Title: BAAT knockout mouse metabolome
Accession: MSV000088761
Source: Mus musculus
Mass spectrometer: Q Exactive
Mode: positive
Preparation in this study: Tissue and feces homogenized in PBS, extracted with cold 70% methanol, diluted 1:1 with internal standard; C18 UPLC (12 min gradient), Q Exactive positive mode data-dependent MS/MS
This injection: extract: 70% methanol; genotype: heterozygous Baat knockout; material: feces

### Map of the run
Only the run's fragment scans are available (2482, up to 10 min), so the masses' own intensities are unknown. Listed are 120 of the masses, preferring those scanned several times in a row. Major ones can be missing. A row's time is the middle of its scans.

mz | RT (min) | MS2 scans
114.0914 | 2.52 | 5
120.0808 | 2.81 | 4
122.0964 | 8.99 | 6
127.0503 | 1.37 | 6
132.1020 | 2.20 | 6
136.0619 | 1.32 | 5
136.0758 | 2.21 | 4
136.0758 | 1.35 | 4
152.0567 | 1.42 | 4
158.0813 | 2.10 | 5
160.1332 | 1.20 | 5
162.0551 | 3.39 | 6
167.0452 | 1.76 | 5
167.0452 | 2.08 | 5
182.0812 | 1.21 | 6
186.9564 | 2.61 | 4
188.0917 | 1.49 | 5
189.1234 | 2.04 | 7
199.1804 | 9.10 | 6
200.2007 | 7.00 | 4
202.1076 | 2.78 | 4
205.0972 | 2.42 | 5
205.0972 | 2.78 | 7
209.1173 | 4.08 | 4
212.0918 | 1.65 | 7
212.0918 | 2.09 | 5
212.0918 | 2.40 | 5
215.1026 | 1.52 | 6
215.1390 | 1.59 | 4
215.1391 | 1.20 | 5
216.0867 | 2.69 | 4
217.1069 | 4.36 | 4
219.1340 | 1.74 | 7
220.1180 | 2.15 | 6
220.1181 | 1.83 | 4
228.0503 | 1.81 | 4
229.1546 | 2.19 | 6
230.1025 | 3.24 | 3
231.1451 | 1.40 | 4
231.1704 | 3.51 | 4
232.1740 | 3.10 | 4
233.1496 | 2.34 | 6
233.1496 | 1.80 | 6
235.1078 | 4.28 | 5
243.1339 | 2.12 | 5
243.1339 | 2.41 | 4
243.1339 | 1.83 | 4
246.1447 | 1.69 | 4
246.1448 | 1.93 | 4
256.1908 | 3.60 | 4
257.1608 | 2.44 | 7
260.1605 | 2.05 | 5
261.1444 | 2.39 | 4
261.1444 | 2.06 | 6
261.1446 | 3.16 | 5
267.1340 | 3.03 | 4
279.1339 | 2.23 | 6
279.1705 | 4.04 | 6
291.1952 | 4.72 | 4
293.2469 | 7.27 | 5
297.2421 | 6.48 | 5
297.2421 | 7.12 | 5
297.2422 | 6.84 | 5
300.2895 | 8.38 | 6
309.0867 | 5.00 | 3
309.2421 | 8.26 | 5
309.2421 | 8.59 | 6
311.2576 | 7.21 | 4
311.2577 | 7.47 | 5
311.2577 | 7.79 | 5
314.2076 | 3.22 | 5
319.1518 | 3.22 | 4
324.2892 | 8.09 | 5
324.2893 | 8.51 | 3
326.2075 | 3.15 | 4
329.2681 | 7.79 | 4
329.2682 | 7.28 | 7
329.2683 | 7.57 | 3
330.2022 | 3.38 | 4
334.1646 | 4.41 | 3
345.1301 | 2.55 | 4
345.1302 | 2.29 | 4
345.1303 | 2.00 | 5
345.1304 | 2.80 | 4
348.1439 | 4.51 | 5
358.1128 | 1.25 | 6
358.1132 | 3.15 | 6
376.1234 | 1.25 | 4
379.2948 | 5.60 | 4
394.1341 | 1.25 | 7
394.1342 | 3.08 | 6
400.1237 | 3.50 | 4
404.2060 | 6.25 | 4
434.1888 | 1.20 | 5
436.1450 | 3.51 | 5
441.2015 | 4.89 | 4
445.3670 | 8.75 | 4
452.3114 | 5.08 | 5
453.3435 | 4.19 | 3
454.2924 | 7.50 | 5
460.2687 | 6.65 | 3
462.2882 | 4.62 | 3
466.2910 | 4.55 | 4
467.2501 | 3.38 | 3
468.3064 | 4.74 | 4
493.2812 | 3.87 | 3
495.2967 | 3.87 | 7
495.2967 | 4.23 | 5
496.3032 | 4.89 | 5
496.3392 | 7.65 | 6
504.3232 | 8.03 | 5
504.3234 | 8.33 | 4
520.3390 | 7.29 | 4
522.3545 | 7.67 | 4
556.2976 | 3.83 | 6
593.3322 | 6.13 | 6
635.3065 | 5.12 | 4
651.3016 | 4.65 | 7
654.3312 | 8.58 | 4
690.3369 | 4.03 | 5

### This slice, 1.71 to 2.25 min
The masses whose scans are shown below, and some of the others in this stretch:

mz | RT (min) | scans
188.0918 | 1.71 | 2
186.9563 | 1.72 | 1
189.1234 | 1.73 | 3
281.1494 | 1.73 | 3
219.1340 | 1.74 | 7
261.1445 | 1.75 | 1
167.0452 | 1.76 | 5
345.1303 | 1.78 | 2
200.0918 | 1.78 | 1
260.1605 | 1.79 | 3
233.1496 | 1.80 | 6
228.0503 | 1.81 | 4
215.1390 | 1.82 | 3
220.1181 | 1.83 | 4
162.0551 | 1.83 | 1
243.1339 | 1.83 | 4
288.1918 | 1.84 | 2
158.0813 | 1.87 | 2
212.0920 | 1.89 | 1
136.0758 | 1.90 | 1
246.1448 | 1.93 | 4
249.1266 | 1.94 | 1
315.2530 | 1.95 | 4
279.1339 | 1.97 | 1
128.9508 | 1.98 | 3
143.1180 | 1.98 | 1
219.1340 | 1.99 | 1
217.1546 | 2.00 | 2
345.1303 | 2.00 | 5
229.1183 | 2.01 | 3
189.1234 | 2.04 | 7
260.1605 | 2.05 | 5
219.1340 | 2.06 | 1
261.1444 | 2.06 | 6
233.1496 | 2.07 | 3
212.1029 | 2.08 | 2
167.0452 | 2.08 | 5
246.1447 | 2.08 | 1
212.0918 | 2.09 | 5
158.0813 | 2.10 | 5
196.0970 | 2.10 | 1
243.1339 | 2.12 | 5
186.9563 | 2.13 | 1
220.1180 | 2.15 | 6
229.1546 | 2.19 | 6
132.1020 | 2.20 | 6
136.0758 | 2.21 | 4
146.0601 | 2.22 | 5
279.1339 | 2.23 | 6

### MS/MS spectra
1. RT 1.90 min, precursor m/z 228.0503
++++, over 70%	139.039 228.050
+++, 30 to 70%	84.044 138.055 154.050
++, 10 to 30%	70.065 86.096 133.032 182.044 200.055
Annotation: Ion formula C9H10NO6+; adduct and structure open.
Fragment ions:
m/z 228.050 C9H10NO6+ (precursor)
m/z 200.055 C8H10NO5+ (loss of CO)
m/z 182.044 C8H8NO4+ (loss of CH2O2)
m/z 154.050 C7H8NO3+ (loss of C2H2O3)
m/z 139.039 C7H7O3+ (loss of C2H3NO3)
m/z 138.055 C7H8NO2+ (loss of C2H2O4)
m/z 84.044 C4H6NO+

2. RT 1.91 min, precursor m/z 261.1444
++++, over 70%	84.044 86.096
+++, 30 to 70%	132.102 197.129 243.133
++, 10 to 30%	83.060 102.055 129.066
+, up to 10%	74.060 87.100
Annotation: Ion C11H21N2O5+, likely [M+H]+ of C11H20N2O5; structure open. Class: Carboxylic acids and derivatives.
Structure candidates for C11H20N2O5 [M+H]+, most likely first:
43% glutamylisoleucine, CCC(C)C(NC(=O)C(N)CCC(=O)O)C(=O)O
3% Glu-Leu, CC(C)CC(NC(=O)C(N)CCC(=O)O)C(=O)O
3% gamma-Glu-Ile, CCC(C)C(NC(=O)CCC(N)C(=O)O)C(=O)O
51% not listed
Fragment ions:
m/z 243.133 C11H19N2O4+ (loss of H2O)
m/z 197.129 C10H17N2O2+ (loss of CH2O2 + H2O)
m/z 132.102 C6H14NO2+
m/z 129.066 C5H9N2O2+
m/z 102.055 C4H8NO2+
m/z 86.096 C5H12N+
m/z 84.044 C4H6NO+
m/z 83.060 C4H7N2+
m/z 74.060 C3H8NO+

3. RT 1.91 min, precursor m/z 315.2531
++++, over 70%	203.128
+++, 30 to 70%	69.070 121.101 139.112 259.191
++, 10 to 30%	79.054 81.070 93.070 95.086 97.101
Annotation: Level 2: Dibutyl sebacate | C18H34O4 | [M+H]+ | CCCCOC(=O)CCCCCCCCC(=O)OCCCC. Belongs to Lipids and lipid-like molecules / Fatty Acyls.
Fragment ions:
m/z 259.191 C14H27O4+ from *OC(=O)CCCCCCCCC(=O)OCCCC
m/z 203.128 C10H19O4+
m/z 139.112 C9H15O+
m/z 121.101 C9H13+
m/z 97.101 C7H13+
m/z 95.086 C7H11+
m/z 93.070 C7H9+
m/z 81.070 C6H9+
m/z 79.054 C6H7+
m/z 69.070 C5H9+

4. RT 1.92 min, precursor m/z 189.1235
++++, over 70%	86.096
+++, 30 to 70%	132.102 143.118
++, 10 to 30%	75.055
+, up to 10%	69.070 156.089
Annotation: Ion C8H17N2O3+, likely [M+H]+ of C8H16N2O3; structure open. Class: Carboxylic acids and derivatives.
Structure candidates for C8H16N2O3 [M+H]+, most likely first:
16% Gly-Ile, CCC(C)C(NC(=O)CN)C(=O)O
12% Gly-Leu, CC(C)CC(NC(=O)CN)C(=O)O
72% not listed
Fragment ions:
m/z 143.118 C7H15N2O+ (loss of CH2O2)
m/z 132.102 C6H14NO2+ (loss of C2H3NO)
m/z 86.096 C5H12N+
m/z 75.055 C2H7N2O+
m/z 69.070 C5H9+

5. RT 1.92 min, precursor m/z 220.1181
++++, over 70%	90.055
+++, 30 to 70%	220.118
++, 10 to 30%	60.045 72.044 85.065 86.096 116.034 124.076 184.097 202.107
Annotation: [M+H]+, C9H17NO5, CC(C)(CO)C(O)C(=O)NCCC(=O)O, pantothenic acid [level 2]. Belongs to Organic oxygen compounds > Organooxygen compounds.
Fragment ions:
m/z 220.118 C9H18NO5+ (precursor)
m/z 202.107 C9H16NO4+ (loss of H2O)
m/z 184.097 C9H14NO3+ (loss of 2 H2O)
m/z 124.076 C7H10NO+
m/z 116.034 C4H6NO3+ from *C(=O)NCCC(=O)O
m/z 90.055 C3H8NO2+
m/z 86.096 C5H12N+
m/z 85.065 C5H9O+
m/z 72.044 C3H6NO+

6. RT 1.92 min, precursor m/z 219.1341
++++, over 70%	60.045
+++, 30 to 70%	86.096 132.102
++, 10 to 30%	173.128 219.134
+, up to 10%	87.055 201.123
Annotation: Serylleucine, C9H18N2O4, [M+H]+, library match (level 2). SMILES CC(C)CC(NC(=O)C(N)CO)C(=O)O Regioisomers cannot be ruled out by MS2. (Organic acids and derivatives > Carboxylic acids and derivatives).
Fragment ions:
m/z 219.134 C9H19N2O4+ (precursor)
m/z 201.123 C9H17N2O3+ (loss of H2O)
m/z 173.128 C8H17N2O2+ (loss of CH2O2)
m/z 132.102 C6H14NO2+ (loss of C3H5NO2)
m/z 87.055 C3H7N2O+
m/z 86.096 C5H12N+
m/z 60.045 C2H6NO+

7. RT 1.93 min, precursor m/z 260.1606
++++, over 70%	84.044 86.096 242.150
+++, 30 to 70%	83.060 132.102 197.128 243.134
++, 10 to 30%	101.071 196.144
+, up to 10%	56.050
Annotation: Ion C11H22N3O4+, likely [M+H]+ of C11H21N3O4; structure open. Class: Carboxylic acids and derivatives.
Structure candidates for C11H21N3O4 [M+H]+, most likely first:
10% Gln-Ile, CCC(C)C(NC(=O)C(N)CCC(N)=O)C(=O)O
6% Gln-Leu, CC(C)CC(NC(=O)C(N)CCC(N)=O)C(=O)O
84% not listed
Fragment ions:
m/z 243.134 C11H19N2O4+ (loss of NH3)
m/z 242.150 C11H20N3O3+ (loss of H2O)
m/z 197.128 C10H17N2O2+ (loss of CH5NO2)
m/z 196.144 C10H18N3O+ (loss of CH2O2 + H2O)
m/z 132.102 C6H14NO2+
m/z 101.071 C4H9N2O+
m/z 86.096 C5H12N+
m/z 84.044 C4H6NO+
m/z 83.060 C4H7N2+
m/z 56.050 C3H6N+

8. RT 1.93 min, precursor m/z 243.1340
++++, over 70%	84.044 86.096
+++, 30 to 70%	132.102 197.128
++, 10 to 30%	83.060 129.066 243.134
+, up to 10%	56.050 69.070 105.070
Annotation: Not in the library, but it fragments like Pyroglutamylvaline (CC(C)C(NC(=O)C1CCC(=O)N1)C(=O)O) offset by +14.0157 = +CH2. Likely C11H18N2O4, observed as [M+H]+. Probably one more CH2 (methylated form or homolog); the site is not known. The scaffold is a hypothesis.
Fragment ions:
m/z 243.134 C11H19N2O4+ (precursor)
m/z 197.128 C10H17N2O2+ (loss of CH2O2)
m/z 132.102 C6H14NO2+
m/z 129.066 C5H9N2O2+
m/z 86.096 C5H12N+
m/z 84.044 C4H6NO+
m/z 69.070 C5H9+
m/z 56.050 C3H6N+

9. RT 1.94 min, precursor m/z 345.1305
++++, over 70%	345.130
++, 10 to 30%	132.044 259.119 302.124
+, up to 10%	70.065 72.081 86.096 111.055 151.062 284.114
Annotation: Ion formula C15H17N6O4+; adduct and structure open. Possibly formed in the source.
Fragment ions:
m/z 345.130 C15H17N6O4+ (precursor)
m/z 302.124 C14H16N5O3+ (loss of HNCO)
m/z 284.114 C14H14N5O2+ (loss of CH3NO2)
m/z 259.119 C13H15N4O2+ (loss of C2H2N2O2)
m/z 151.062 C6H7N4O+
m/z 132.044 C8H6NO+
m/z 111.055 C5H7N2O+
m/z 86.096 C5H12N+
m/z 72.081 C4H10N+
m/z 70.065 C4H8N+

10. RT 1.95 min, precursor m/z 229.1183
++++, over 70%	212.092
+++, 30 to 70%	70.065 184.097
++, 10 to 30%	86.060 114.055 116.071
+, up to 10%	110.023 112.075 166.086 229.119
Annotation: Ion formula C10H17N2O4+; adduct and structure open. Class: Carboxylic acids and derivatives.
Fragment ions:
m/z 229.119 C10H17N2O4+ (precursor)
m/z 212.092 C10H14NO4+ (loss of NH3)
m/z 184.097 C9H14NO3+ (loss of CH3NO)
m/z 166.086 C9H12NO2+ (loss of CH5NO2)
m/z 116.071 C5H10NO2+
m/z 114.055 C5H8NO2+
m/z 112.075 C6H10NO+
m/z 110.023 C5H4NO2+
m/z 86.060 C4H8NO+
m/z 70.065 C4H8N+

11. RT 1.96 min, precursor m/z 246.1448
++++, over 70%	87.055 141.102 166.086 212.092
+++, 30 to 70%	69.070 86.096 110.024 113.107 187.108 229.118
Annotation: Ion C10H20N3O4+, likely [M+H]+ of C10H19N3O4; structure open. Class: Carboxylic acids and derivatives.
Structure candidates for C10H19N3O4 [M+H]+, most likely first:
18% Asparaginyl-Isoleucine, CCC(C)C(NC(=O)C(N)CC(N)=O)C(=O)O
4% Asn-Leu, CC(C)CC(NC(=O)C(N)CC(N)=O)C(=O)O
78% not listed
Fragment ions:
m/z 229.118 C10H17N2O4+ (loss of NH3)
m/z 187.108 C8H15N2O3+ (loss of C2H5NO)
m/z 166.086 C9H12NO2+
m/z 141.102 C7H13N2O+
m/z 113.107 C6H13N2+
m/z 110.024 C5H4NO2+
m/z 87.055 C3H7N2O+
m/z 86.096 C5H12N+
m/z 69.070 C5H9+

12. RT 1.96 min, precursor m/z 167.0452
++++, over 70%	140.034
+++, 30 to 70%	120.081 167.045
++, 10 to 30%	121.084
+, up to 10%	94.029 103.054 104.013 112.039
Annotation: Ion C7H7N2O3+, likely [M+H]+ of C7H6N2O3; structure open. Class: Pyridines and derivatives.
Structure candidates for C7H6N2O3 [M+H]+, most likely first:
14% 6-carbamoylpyridine-2-carboxylic acid, NC(=O)c1cccc(C(=O)O)n1
5% 2-carbamoylpyridine-4-carboxylic acid, NC(=O)c1cc(C(=O)O)ccn1
81% not listed
Fragment ions:
m/z 167.045 C7H7N2O3+ (precursor)
m/z 140.034 C6H6NO3+ (loss of HCN)
m/z 94.029 C5H4NO+ (loss of C2H3NO2)

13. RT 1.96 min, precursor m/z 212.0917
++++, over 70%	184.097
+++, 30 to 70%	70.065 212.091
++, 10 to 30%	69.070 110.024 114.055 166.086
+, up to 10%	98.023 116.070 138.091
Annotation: Ion formula C10H14NO4+; adduct and structure open. Class: Carboxylic acids and derivatives.
Fragment ions:
m/z 212.091 C10H14NO4+ (precursor)
m/z 184.097 C9H14NO3+ (loss of CO)
m/z 166.086 C9H12NO2+ (loss of CH2O2)
m/z 116.070 C5H10NO2+ (loss of C5H4O2)
m/z 114.055 C5H8NO2+ (loss of C5H6O2)
m/z 110.024 C5H4NO2+
m/z 70.065 C4H8N+
m/z 69.070 C5H9+

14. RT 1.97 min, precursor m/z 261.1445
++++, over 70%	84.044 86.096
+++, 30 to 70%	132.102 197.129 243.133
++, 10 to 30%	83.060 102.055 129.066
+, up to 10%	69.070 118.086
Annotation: Ion C11H21N2O5+, likely [M+H]+ of C11H20N2O5; structure open. Class: Carboxylic acids and derivatives.
Structure candidates for C11H20N2O5 [M+H]+, most likely first:
43% glutamylisoleucine, CCC(C)C(NC(=O)C(N)CCC(=O)O)C(=O)O
3% Glu-Leu, CC(C)CC(NC(=O)C(N)CCC(=O)O)C(=O)O
3% gamma-Glu-Ile, CCC(C)C(NC(=O)CCC(N)C(=O)O)C(=O)O
51% not listed
Fragment ions:
m/z 243.133 C11H19N2O4+ (loss of H2O)
m/z 197.129 C10H17N2O2+ (loss of CH2O2 + H2O)
m/z 132.102 C6H14NO2+
m/z 129.066 C5H9N2O2+
m/z 118.086 C5H12NO2+
m/z 102.055 C4H8NO2+
m/z 86.096 C5H12N+
m/z 84.044 C4H6NO+
m/z 83.060 C4H7N2+
m/z 69.070 C5H9+

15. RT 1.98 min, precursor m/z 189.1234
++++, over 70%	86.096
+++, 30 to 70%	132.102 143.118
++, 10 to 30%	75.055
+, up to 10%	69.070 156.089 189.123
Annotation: Ion C8H17N2O3+, likely [M+H]+ of C8H16N2O3; structure open. Class: Carboxylic acids and derivatives.
Structure candidates for C8H16N2O3 [M+H]+, most likely first:
16% Gly-Ile, CCC(C)C(NC(=O)CN)C(=O)O
12% Gly-Leu, CC(C)CC(NC(=O)CN)C(=O)O
72% not listed
Fragment ions:
m/z 189.123 C8H17N2O3+ (precursor)
m/z 143.118 C7H15N2O+ (loss of CH2O2)
m/z 132.102 C6H14NO2+ (loss of C2H3NO)
m/z 86.096 C5H12N+
m/z 75.055 C2H7N2O+
m/z 69.070 C5H9+

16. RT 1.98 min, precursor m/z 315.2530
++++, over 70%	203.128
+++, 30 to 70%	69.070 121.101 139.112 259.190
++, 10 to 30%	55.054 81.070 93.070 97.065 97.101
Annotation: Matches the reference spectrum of Dibutyl sebacate. Formula C18H34O4, ion [M+H]+, structure CCCCOC(=O)CCCCCCCCC(=O)OCCCC. Compound class: Lipids and lipid-like molecules / Fatty Acyls.
Fragment ions:
m/z 259.190 C14H27O4+ from *OC(=O)CCCCCCCCC(=O)OCCCC
m/z 203.128 C10H19O4+
m/z 139.112 C9H15O+
m/z 121.101 C9H13+
m/z 97.101 C7H13+
m/z 97.065 C6H9O+
m/z 93.070 C7H9+
m/z 81.070 C6H9+
m/z 69.070 C5H9+
m/z 55.054 C4H7+

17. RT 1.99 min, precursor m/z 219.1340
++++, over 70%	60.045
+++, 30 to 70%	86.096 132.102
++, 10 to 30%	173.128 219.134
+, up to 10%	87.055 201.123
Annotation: [M+H]+, C9H18N2O4, CC(C)CC(NC(=O)C(N)CO)C(=O)O, Serylleucine [level 2] Regioisomers cannot be ruled out by MS2. Belongs to Organic acids and derivatives / Carboxylic acids and derivatives.
Fragment ions:
m/z 219.134 C9H19N2O4+ (precursor)
m/z 201.123 C9H17N2O3+ (loss of H2O)
m/z 173.128 C8H17N2O2+ (loss of CH2O2)
m/z 132.102 C6H14NO2+ (loss of C3H5NO2)
m/z 87.055 C3H7N2O+
m/z 86.096 C5H12N+
m/z 60.045 C2H6NO+

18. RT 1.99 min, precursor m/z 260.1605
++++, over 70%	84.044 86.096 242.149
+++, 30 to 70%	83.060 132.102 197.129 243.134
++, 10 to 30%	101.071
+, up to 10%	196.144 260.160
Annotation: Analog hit: gamma-Glutamylleucine | CC(C)CC(N=C(O)CCC(N)C(=O)O)C(=O)O | [M+H]+ | delta -0.9840 | +HN -O. Likely C11H21N3O4, observed as [M+H]+. The link is tentative.
Fragment ions:
m/z 260.160 C11H22N3O4+ (precursor)
m/z 243.134 C11H19N2O4+ (loss of NH3)
m/z 242.149 C11H20N3O3+ (loss of H2O)
m/z 197.129 C10H17N2O2+ (loss of CH5NO2)
m/z 132.102 C6H14NO2+
m/z 101.071 C4H9N2O+
m/z 86.096 C5H12N+
m/z 84.044 C4H6NO+
m/z 83.060 C4H7N2+

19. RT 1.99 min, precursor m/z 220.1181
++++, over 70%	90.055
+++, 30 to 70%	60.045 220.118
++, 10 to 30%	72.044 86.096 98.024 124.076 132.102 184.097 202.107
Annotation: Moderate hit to pantothenic acid, CC(C)(CO)C(O)C(=O)NCCC(=O)O; C9H17NO5 as [M+H]+. The formula is firmer than the structure. Compound class: Organic oxygen compounds > Organooxygen compounds.
Fragment ions:
m/z 220.118 C9H18NO5+ (precursor)
m/z 202.107 C9H16NO4+ (loss of H2O)
m/z 184.097 C9H14NO3+ (loss of 2 H2O)
m/z 124.076 C7H10NO+
m/z 98.024 C4H4NO2+
m/z 90.055 C3H8NO2+
m/z 86.096 C5H12N+
m/z 72.044 C3H6NO+

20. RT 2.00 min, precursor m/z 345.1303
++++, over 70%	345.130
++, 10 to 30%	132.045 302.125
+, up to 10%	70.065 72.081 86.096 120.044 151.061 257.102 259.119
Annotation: Ion formula C15H17N6O4+; adduct and structure open. Possibly formed in the source.
Fragment ions:
m/z 345.130 C15H17N6O4+ (precursor)
m/z 302.125 C14H16N5O3+ (loss of HNCO)
m/z 259.119 C13H15N4O2+ (loss of C2H2N2O2)
m/z 151.061 C6H7N4O+
m/z 132.045 C8H6NO+
m/z 120.044 C7H6NO+
m/z 86.096 C5H12N+
m/z 72.081 C4H10N+
m/z 70.065 C4H8N+

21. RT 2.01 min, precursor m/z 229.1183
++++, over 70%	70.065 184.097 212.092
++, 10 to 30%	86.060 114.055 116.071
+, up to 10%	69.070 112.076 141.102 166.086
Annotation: Ion formula C10H17N2O4+; adduct and structure open. Class: Carboxylic acids and derivatives.
Fragment ions:
m/z 212.092 C10H14NO4+ (loss of NH3)
m/z 184.097 C9H14NO3+ (loss of CH3NO)
m/z 166.086 C9H12NO2+ (loss of CH5NO2)
m/z 141.102 C7H13N2O+ (loss of C3H4O3)
m/z 116.071 C5H10NO2+
m/z 114.055 C5H8NO2+
m/z 112.076 C6H10NO+
m/z 86.060 C4H8NO+
m/z 70.065 C4H8N+
m/z 69.070 C5H9+

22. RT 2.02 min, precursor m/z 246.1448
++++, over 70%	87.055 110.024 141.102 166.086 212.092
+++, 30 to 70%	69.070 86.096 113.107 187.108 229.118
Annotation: Ion C10H20N3O4+, likely [M+H]+ of C10H19N3O4; structure open. Class: Carboxylic acids and derivatives.
Structure candidates for C10H19N3O4 [M+H]+, most likely first:
18% Asparaginyl-Isoleucine, CCC(C)C(NC(=O)C(N)CC(N)=O)C(=O)O
4% Asn-Leu, CC(C)CC(NC(=O)C(N)CC(N)=O)C(=O)O
78% not listed
Fragment ions:
m/z 229.118 C10H17N2O4+ (loss of NH3)
m/z 187.108 C8H15N2O3+ (loss of C2H5NO)
m/z 166.086 C9H12NO2+
m/z 141.102 C7H13N2O+
m/z 113.107 C6H13N2+
m/z 110.024 C5H4NO2+
m/z 87.055 C3H7N2O+
m/z 86.096 C5H12N+
m/z 69.070 C5H9+

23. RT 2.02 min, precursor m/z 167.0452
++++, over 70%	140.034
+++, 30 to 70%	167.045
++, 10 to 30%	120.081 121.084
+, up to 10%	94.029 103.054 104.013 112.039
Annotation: Ion C7H7N2O3+, likely [M+H]+ of C7H6N2O3; structure open. Class: Pyridines and derivatives.
Structure candidates for C7H6N2O3 [M+H]+, most likely first:
14% 6-carbamoylpyridine-2-carboxylic acid, NC(=O)c1cccc(C(=O)O)n1
5% 2-carbamoylpyridine-4-carboxylic acid, NC(=O)c1cc(C(=O)O)ccn1
81% not listed
Fragment ions:
m/z 167.045 C7H7N2O3+ (precursor)
m/z 140.034 C6H6NO3+ (loss of HCN)
m/z 94.029 C5H4NO+ (loss of C2H3NO2)

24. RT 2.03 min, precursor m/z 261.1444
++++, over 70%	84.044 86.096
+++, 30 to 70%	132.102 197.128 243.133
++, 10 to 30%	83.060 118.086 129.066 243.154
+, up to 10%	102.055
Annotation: Ion C11H21N2O5+, likely [M+H]+ of C11H20N2O5; structure open. Class: Carboxylic acids and derivatives.
Structure candidates for C11H20N2O5 [M+H]+, most likely first:
43% glutamylisoleucine, CCC(C)C(NC(=O)C(N)CCC(=O)O)C(=O)O
3% Glu-Leu, CC(C)CC(NC(=O)C(N)CCC(=O)O)C(=O)O
3% gamma-Glu-Ile, CCC(C)C(NC(=O)CCC(N)C(=O)O)C(=O)O
51% not listed
Fragment ions:
m/z 243.133 C11H19N2O4+ (loss of H2O)
m/z 197.128 C10H17N2O2+ (loss of CH2O2 + H2O)
m/z 132.102 C6H14NO2+
m/z 129.066 C5H9N2O2+
m/z 118.086 C5H12NO2+
m/z 102.055 C4H8NO2+
m/z 86.096 C5H12N+
m/z 84.044 C4H6NO+
m/z 83.060 C4H7N2+

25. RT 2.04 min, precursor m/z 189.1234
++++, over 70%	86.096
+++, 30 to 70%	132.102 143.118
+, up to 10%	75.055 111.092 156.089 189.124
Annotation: Ion C8H17N2O3+, likely [M+H]+ of C8H16N2O3; structure open. Class: Carboxylic acids and derivatives.
Structure candidates for C8H16N2O3 [M+H]+, most likely first:
16% Gly-Ile, CCC(C)C(NC(=O)CN)C(=O)O
12% Gly-Leu, CC(C)CC(NC(=O)CN)C(=O)O
72% not listed
Fragment ions:
m/z 189.124 C8H17N2O3+ (precursor)
m/z 143.118 C7H15N2O+ (loss of CH2O2)
m/z 132.102 C6H14NO2+ (loss of C2H3NO)
m/z 86.096 C5H12N+
m/z 75.055 C2H7N2O+

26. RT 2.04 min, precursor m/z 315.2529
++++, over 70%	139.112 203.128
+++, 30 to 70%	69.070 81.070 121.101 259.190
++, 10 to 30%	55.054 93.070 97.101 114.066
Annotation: C18H34O4, seen as [M+H]+. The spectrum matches Dibutyl sebacate, CCCCOC(=O)CCCCCCCCC(=O)OCCCC (MSI level 2). Class: Fatty Acyls.
Fragment ions:
m/z 259.190 C14H27O4+ from *OC(=O)CCCCCCCCC(=O)OCCCC
m/z 203.128 C10H19O4+
m/z 139.112 C9H15O+
m/z 121.101 C9H13+
m/z 97.101 C7H13+
m/z 93.070 C7H9+
m/z 81.070 C6H9+
m/z 69.070 C5H9+
m/z 55.054 C4H7+

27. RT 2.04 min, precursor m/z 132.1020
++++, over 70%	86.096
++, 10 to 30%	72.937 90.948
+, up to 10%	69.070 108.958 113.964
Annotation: Ion formula C6H14NO2+; adduct and structure open. Class: Carboxylic acids and derivatives. Possibly formed in the source.
Fragment ions:
m/z 86.096 C5H12N+ (loss of CH2O2)
m/z 69.070 C5H9+ (loss of CH5NO2)

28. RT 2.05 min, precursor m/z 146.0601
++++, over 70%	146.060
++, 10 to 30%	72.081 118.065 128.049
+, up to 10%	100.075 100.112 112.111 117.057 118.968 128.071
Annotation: Ion formula C9H8NO+; adduct and structure open.
Fragment ions:
m/z 146.060 C9H8NO+ (precursor)
m/z 128.049 C9H6N+ (loss of H2O)
m/z 118.065 C8H8N+ (loss of CO)

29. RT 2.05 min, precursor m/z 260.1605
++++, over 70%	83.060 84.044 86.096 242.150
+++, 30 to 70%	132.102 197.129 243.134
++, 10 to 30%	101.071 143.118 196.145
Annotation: Ion C11H22N3O4+, likely [M+H]+ of C11H21N3O4; structure open. Class: Carboxylic acids and derivatives.
Structure candidates for C11H21N3O4 [M+H]+, most likely first:
10% Gln-Ile, CCC(C)C(NC(=O)C(N)CCC(N)=O)C(=O)O
6% Gln-Leu, CC(C)CC(NC(=O)C(N)CCC(N)=O)C(=O)O
84% not listed
Fragment ions:
m/z 243.134 C11H19N2O4+ (loss of NH3)
m/z 242.150 C11H20N3O3+ (loss of H2O)
m/z 197.129 C10H17N2O2+ (loss of CH5NO2)
m/z 196.145 C10H18N3O+ (loss of CH2O2 + H2O)
m/z 143.118 C7H15N2O+
m/z 132.102 C6H14NO2+
m/z 101.071 C4H9N2O+
m/z 86.096 C5H12N+
m/z 84.044 C4H6NO+
m/z 83.060 C4H7N2+

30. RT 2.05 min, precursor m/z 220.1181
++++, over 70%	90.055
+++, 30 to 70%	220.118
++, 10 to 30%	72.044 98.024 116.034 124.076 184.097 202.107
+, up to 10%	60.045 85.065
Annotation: [M+H]+, C9H17NO5, CC(C)(CO)C(O)C(=O)NCCC(=O)O, pantothenic acid [level 2]. Belongs to Organic oxygen compounds / Organooxygen compounds.
Fragment ions:
m/z 220.118 C9H18NO5+ (precursor)
m/z 202.107 C9H16NO4+ (loss of H2O)
m/z 184.097 C9H14NO3+ (loss of 2 H2O)
m/z 124.076 C7H10NO+
m/z 116.034 C4H6NO3+ from *C(=O)NCCC(=O)O
m/z 98.024 C4H4NO2+
m/z 90.055 C3H8NO2+
m/z 85.065 C5H9O+
m/z 72.044 C3H6NO+

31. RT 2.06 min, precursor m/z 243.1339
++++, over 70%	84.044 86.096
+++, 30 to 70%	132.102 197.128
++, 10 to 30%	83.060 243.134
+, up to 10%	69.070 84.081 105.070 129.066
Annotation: Elutes with scan 2, and the two masses fit one molecule, C11H20N2O5, as [M+H]+ there and [M+H-H2O]+ here. That would make the ion C11H19N2O4+.
Fragment ions:
m/z 243.134 C11H19N2O4+ (precursor)
m/z 197.128 C10H17N2O2+ (loss of CH2O2)
m/z 132.102 C6H14NO2+
m/z 129.066 C5H9N2O2+
m/z 86.096 C5H12N+
m/z 84.081 C5H10N+
m/z 84.044 C4H6NO+
m/z 69.070 C5H9+

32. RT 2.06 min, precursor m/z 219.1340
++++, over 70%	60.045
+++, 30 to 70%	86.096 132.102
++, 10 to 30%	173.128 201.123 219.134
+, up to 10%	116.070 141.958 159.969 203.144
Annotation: C9H18N2O4, seen as [M+H]+. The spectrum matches Serylleucine, CC(C)CC(NC(=O)C(N)CO)C(=O)O (MSI level 2). Regioisomers cannot be ruled out by MS2. Compound class: Carboxylic acids and derivatives.
Fragment ions:
m/z 219.134 C9H19N2O4+ (precursor)
m/z 201.123 C9H17N2O3+ (loss of H2O)
m/z 173.128 C8H17N2O2+ (loss of CH2O2)
m/z 132.102 C6H14NO2+ (loss of C3H5NO2)
m/z 86.096 C5H12N+
m/z 60.045 C2H6NO+

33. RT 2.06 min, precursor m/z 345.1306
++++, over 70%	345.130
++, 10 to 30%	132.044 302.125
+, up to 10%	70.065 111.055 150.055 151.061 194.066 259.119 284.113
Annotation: Ion formula C15H17N6O4+; adduct and structure open. Possibly formed in the source.
Fragment ions:
m/z 345.130 C15H17N6O4+ (precursor)
m/z 302.125 C14H16N5O3+ (loss of HNCO)
m/z 284.113 C14H14N5O2+ (loss of CH3NO2)
m/z 259.119 C13H15N4O2+ (loss of C2H2N2O2)
m/z 194.066 C7H8N5O2+
m/z 151.061 C6H7N4O+
m/z 150.055 C8H8NO2+
m/z 132.044 C8H6NO+
m/z 111.055 C5H7N2O+
m/z 70.065 C4H8N+

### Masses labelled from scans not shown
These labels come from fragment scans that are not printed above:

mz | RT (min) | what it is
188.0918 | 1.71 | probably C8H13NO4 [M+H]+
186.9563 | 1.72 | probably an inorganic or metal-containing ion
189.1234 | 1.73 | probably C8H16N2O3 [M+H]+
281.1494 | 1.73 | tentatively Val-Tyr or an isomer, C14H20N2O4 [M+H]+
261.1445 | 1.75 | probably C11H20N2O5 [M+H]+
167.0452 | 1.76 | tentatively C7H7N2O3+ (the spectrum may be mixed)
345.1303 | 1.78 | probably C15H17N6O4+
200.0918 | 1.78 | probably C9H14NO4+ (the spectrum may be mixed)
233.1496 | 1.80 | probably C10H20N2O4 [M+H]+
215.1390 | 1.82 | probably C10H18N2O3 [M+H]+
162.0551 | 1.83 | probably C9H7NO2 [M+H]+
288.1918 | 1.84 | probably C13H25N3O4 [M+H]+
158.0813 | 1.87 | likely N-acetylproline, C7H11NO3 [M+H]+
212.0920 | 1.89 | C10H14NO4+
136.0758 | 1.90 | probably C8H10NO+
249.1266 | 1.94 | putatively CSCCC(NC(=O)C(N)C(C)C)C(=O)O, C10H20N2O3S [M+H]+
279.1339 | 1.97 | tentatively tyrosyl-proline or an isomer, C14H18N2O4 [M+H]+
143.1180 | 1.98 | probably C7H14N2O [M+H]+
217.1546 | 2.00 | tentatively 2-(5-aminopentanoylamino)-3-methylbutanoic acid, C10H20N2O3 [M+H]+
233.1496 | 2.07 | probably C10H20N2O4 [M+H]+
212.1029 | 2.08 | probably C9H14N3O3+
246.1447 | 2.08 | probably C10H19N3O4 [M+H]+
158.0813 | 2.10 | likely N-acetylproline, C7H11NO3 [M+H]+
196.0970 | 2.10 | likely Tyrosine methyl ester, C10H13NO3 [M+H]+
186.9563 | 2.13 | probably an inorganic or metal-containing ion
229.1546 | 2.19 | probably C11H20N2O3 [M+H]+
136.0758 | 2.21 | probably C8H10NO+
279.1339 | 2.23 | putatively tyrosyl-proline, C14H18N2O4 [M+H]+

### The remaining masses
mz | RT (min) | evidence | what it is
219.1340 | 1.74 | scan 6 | putatively Serylleucine or an isomer, C9H18N2O4 [M+H]+
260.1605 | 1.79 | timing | probably [M+NH4]+ of the molecule that gives 243.1339 (C11H18N2O4)
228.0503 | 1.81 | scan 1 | C9H10NO6+
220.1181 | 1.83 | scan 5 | putatively pantothenic acid, C9H17NO5 [M+H]+
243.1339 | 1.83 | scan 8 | probably C11H18N2O4 [M+H]+
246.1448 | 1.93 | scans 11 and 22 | probably C10H19N3O4 [M+H]+
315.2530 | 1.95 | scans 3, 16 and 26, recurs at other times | putatively Dibutyl sebacate, C18H34O4 [M+H]+, usually a lab contaminant (perhaps background, or a peak's tail)
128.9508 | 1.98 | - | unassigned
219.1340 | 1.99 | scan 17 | putatively Serylleucine or an isomer, C9H18N2O4 [M+H]+
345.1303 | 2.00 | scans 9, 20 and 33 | probably C15H17N6O4+
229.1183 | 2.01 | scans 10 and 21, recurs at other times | C10H17N2O4+ (perhaps background, or a peak's tail)
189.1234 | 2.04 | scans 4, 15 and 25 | probably C8H16N2O3 [M+H]+
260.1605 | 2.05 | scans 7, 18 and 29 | probably C11H21N3O4 [M+H]+
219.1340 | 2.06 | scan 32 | putatively Serylleucine or an isomer, C9H18N2O4 [M+H]+
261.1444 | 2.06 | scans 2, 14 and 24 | probably C11H20N2O5 [M+H]+
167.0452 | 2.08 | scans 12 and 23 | probably C7H6N2O3 [M+H]+
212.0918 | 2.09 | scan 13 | C10H14NO4+
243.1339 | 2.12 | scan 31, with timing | probably [M+H-NH3]+ of the molecule that gives 260.1605 (C11H21N3O4)
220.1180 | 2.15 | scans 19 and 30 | putatively pantothenic acid, C9H17NO5 [M+H]+
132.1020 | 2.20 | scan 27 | C6H14NO2+
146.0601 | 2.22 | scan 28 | C9H8NO+

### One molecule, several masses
- At 1.83 min, 2 masses probably come from one molecule, C11H18N2O4: 243.1339 [M+H]+ and 260.1605 [M+NH4]+.
- At 2.05 min, 2 masses probably come from one molecule, C11H21N3O4: 260.1605 [M+H]+ and 243.1339 [M+H-NH3]+.